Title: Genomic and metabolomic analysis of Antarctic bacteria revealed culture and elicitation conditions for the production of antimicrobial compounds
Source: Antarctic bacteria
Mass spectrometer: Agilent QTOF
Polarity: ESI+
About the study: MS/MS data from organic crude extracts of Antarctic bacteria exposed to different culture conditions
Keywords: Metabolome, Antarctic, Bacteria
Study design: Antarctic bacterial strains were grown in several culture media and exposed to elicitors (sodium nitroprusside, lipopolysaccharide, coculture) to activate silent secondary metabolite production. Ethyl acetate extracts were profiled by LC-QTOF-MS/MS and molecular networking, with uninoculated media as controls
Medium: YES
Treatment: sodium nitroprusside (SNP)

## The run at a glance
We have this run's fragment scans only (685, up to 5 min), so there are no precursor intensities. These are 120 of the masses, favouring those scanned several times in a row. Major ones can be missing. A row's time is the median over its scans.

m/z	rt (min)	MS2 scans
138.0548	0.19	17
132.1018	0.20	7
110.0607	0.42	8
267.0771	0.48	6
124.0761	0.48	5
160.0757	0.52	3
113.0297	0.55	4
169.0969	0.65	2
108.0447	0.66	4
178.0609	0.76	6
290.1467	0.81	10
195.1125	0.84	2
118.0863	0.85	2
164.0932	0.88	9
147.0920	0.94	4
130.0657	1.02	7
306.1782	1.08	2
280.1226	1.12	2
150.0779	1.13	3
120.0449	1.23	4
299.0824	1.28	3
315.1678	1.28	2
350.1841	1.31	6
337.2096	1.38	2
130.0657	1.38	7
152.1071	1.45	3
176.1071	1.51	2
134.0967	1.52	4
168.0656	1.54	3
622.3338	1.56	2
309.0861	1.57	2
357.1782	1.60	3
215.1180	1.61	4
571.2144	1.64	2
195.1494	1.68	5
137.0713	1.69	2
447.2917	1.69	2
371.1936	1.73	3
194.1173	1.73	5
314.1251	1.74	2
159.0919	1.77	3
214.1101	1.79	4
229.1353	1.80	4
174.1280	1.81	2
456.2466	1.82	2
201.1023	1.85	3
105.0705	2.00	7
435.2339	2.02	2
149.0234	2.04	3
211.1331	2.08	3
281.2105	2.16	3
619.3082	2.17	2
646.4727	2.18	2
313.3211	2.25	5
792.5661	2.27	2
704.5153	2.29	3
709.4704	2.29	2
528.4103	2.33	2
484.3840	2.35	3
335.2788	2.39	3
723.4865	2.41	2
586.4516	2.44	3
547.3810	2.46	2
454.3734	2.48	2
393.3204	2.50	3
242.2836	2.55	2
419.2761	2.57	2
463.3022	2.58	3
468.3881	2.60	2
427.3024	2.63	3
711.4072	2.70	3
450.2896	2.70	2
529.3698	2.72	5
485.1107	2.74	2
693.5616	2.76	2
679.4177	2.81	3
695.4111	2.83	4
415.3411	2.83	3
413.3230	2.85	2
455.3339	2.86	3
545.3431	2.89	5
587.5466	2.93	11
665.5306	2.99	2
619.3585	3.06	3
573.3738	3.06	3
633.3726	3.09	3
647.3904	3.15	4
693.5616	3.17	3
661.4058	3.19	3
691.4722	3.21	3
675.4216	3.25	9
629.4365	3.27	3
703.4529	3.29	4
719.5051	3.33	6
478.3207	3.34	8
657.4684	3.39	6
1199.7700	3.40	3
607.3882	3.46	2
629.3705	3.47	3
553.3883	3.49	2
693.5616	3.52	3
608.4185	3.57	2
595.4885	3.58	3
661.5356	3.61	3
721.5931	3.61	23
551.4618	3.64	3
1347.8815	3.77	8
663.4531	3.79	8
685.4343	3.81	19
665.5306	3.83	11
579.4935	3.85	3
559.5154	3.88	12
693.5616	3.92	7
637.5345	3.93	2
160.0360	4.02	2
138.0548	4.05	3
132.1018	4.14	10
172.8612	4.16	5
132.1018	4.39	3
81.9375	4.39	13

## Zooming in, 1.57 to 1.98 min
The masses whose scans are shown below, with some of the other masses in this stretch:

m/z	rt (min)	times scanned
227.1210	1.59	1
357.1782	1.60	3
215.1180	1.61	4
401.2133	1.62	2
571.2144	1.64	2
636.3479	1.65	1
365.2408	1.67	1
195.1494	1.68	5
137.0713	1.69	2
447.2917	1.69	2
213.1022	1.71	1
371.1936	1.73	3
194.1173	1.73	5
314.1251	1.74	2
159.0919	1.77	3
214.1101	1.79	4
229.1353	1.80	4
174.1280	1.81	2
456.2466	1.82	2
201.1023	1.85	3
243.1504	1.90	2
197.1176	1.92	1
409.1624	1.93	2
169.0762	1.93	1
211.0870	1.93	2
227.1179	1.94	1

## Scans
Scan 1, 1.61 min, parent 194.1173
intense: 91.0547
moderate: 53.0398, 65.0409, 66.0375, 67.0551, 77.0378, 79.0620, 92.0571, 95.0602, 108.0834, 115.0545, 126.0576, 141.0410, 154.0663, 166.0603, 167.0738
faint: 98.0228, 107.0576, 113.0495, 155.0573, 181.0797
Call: Ion formula C11H16NO2+; adduct and structure open.
Assigned peaks: 53.0398 = C4H5+; 67.0551 = C5H7+; 77.0378 = C6H5+; 91.0547 = C7H7+; 98.0228 = C4H4NO2+; 115.0545 = C9H7+

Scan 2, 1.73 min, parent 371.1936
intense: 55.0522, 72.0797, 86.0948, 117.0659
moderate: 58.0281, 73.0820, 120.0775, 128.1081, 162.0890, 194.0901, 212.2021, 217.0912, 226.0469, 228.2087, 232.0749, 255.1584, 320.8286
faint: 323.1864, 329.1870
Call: Fragments with one fitting formula: 128.1081 C7H14NO+, 86.0948 C5H12N+, 72.0797 C4H10N+, 58.0281 C2H4NO+.

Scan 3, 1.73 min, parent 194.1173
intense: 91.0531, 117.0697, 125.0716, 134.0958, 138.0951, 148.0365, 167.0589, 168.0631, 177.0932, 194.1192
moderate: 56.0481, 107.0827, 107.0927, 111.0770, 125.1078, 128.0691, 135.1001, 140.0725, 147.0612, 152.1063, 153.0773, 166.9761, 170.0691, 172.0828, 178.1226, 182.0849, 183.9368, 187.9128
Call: Neutral losses: C2H4O2 to 134.0958. Fragments with one fitting formula: 125.1078 C7H13N2+, 117.0697 C9H9+, 56.0481 C3H6N+.

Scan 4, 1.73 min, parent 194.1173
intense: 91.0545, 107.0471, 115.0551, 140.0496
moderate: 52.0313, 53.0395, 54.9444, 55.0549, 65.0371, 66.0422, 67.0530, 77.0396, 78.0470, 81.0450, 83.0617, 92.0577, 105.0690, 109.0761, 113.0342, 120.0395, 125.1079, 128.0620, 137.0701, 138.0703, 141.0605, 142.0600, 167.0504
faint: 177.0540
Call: Ion formula C11H16NO2+; adduct and structure open.
Assigned peaks: 53.0395 = C4H5+; 55.0549 = C4H7+; 65.0371 = C5H5+; 67.0530 = C5H7+; 77.0396 = C6H5+; 91.0545 = C7H7+; 105.0690 = C8H9+; 115.0551 = C9H7+

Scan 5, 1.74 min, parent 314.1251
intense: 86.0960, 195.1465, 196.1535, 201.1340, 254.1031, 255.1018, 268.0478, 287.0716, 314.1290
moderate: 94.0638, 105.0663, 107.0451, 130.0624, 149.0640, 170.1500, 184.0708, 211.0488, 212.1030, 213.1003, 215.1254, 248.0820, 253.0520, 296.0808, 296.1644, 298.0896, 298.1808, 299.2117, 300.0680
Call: Neutral losses: C2H4O2 to 254.1031. Fragments with one fitting formula: 86.0960 C5H12N+.

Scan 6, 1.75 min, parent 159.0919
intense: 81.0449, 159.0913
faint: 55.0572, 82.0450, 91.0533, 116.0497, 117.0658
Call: Tentatively 5-benzyl-1H-imidazole, c1ccc(Cc2cnc[nH]2)cc1 (C10H10N2, [M+H]+). Class: Benzene and substituted derivatives. This scan alone may not settle the call.
Candidates for C10H10N2 [M+H]+, with the chance of each: 5-benzyl-1H-imidazole, c1ccc(Cc2cnc[nH]2)cc1, p=0.58; none of these, p=0.42
Assigned peaks: 81.0449 = C4H5N2+; 159.0913 = C10H11N2+ precursor

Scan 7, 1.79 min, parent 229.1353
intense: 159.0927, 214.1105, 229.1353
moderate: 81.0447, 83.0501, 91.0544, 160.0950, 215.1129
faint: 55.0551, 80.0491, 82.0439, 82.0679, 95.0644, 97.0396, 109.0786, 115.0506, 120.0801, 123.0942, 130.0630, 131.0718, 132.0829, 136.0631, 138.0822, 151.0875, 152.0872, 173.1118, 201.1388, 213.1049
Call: Fragments with one fitting formula: 91.0544 C7H7+, 83.0501 C5H7O+, 81.0447 C4H5N2+.

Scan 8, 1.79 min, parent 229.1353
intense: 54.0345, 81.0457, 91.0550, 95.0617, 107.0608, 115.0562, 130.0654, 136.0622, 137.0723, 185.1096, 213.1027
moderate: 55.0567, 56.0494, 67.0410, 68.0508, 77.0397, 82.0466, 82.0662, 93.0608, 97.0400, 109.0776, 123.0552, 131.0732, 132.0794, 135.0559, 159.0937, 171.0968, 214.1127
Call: Fragments with one fitting formula: 130.0654 C9H8N+, 97.0400 C4H5N2O+, 82.0662 C5H8N+, 81.0457 C4H5N2+, 68.0508 C4H6N+, 56.0494 C3H6N+, 54.0345 C3H4N+. Candidate ion formulas, none certain: C11H21N2OS+, score 0.17.

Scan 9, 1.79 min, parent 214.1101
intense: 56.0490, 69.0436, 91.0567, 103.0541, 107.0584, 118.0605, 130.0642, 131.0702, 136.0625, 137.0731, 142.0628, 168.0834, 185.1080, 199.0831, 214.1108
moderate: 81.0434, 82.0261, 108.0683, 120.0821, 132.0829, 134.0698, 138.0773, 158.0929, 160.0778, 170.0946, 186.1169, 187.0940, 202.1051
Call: Neutral losses: CO to 186.1169, 3 H2O to 160.0778, C6H6 to 136.0625. Fragments with one fitting formula: 69.0436 C3H5N2+, 56.0490 C3H6N+.

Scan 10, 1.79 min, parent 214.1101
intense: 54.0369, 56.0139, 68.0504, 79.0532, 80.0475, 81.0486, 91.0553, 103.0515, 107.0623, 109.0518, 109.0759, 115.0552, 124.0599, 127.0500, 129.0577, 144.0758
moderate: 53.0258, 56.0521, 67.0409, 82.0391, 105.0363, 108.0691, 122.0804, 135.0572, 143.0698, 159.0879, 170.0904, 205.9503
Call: Fragments with one fitting formula: 122.0804 C4H12NO3+, 109.0759 C6H9N2+, 68.0504 C4H6N+, 56.0139 C2H2NO+.

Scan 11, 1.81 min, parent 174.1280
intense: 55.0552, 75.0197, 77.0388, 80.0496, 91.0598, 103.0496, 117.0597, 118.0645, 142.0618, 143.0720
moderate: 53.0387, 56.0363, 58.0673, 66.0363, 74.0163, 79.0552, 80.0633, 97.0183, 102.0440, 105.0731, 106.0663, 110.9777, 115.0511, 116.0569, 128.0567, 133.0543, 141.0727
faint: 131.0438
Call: Best ion formula, uncertain: C12H16N+. Much of the strong signal is not assigned to this ion.

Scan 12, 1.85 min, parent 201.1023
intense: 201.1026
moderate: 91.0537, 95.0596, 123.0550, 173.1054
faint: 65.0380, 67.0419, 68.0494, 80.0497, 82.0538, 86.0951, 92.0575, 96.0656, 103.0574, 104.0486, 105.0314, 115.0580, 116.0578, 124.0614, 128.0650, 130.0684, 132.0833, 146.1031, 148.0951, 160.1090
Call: Likely formula C12H12N2O ([M+H]+, ion C12H13N2O+). This scan alone may not settle the call.
Assigned peaks: 65.0380 = C5H5+; 68.0494 = C4H6N+; 80.0497 = C5H6N+; 91.0537 = C7H7+; 95.0596 = C5H7N2+; 104.0486 = C7H6N+; 123.0550 = C6H7N2O+; 173.1054 = C11H13N2+; 201.1026 = C12H13N2O+ precursor

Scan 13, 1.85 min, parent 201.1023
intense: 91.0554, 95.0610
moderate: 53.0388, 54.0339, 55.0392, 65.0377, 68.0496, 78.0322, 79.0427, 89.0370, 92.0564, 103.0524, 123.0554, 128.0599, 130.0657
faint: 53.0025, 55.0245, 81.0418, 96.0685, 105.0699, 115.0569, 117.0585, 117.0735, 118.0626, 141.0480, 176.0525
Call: Likely formula C12H12N2O ([M+H]+, ion C12H13N2O+).
Assigned peaks: 53.0025 = C3HO+; 53.0388 = C4H5+; 54.0339 = C3H4N+; 65.0377 = C5H5+; 68.0496 = C4H6N+; 78.0322 = C5H4N+; 89.0370 = C7H5+; 91.0554 = C7H7+; 95.0610 = C5H7N2+; 103.0524 = C8H7+; 105.0699 = C8H9+; 123.0554 = C6H7N2O+; 130.0657 = C9H8N+

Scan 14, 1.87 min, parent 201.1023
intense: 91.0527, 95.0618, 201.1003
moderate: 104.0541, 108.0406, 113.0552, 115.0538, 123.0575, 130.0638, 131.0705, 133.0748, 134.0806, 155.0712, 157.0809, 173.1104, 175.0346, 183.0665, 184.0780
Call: Likely formula C12H12N2O ([M+H]+, ion C12H13N2O+).

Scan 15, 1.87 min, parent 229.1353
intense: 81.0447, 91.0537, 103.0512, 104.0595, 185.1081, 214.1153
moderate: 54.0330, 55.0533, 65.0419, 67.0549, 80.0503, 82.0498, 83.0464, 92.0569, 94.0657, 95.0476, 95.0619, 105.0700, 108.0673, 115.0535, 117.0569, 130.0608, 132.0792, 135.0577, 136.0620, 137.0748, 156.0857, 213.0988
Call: Fragments with one fitting formula: 105.0700 C8H9+, 94.0657 C6H8N+, 81.0447 C4H5N2+, 80.0503 C5H6N+, 67.0549 C5H7+, 55.0533 C4H7+, 54.0330 C3H4N+.

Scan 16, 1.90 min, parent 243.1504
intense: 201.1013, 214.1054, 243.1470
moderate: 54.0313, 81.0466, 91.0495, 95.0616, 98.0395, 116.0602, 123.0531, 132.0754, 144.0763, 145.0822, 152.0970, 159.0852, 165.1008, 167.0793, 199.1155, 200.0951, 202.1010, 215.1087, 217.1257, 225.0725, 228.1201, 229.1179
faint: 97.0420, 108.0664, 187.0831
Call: Best ion formula, uncertain: C15H19N2O+. This scan alone may not settle the call. Much of the strong signal is not assigned to this ion.

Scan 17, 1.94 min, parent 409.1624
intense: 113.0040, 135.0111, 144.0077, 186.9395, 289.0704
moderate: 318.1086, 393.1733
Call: Best ion formula, uncertain: C22H26NaO6+. This scan alone may not settle the call.

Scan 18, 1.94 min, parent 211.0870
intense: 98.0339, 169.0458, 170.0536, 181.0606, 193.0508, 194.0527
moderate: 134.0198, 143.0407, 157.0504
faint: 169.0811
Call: Ion formula C13H11N2O+; adduct and structure open. This scan alone may not settle the call.

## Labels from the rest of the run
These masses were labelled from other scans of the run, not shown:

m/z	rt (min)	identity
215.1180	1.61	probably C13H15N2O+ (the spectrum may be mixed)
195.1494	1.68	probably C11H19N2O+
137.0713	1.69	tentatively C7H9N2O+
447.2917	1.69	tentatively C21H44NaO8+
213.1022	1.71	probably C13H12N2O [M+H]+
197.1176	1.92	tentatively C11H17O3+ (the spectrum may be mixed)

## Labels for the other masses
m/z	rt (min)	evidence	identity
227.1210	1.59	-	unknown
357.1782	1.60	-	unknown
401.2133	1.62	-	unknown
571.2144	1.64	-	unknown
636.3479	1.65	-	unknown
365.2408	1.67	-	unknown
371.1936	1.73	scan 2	unknown
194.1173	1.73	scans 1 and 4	C11H16NO2+
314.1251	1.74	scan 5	unknown
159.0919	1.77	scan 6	tentatively 5-benzyl-1H-imidazole, C10H10N2 [M+H]+
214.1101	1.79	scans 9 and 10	unknown
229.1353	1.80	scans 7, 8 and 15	unknown
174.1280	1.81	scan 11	tentatively C12H16N+ (the spectrum may be mixed)
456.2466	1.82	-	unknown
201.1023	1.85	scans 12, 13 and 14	probably C12H12N2O [M+H]+
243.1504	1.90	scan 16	tentatively C15H19N2O+ (the spectrum may be mixed)
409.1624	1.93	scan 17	tentatively C22H26NaO6+
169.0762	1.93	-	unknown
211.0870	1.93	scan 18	probably C13H11N2O+
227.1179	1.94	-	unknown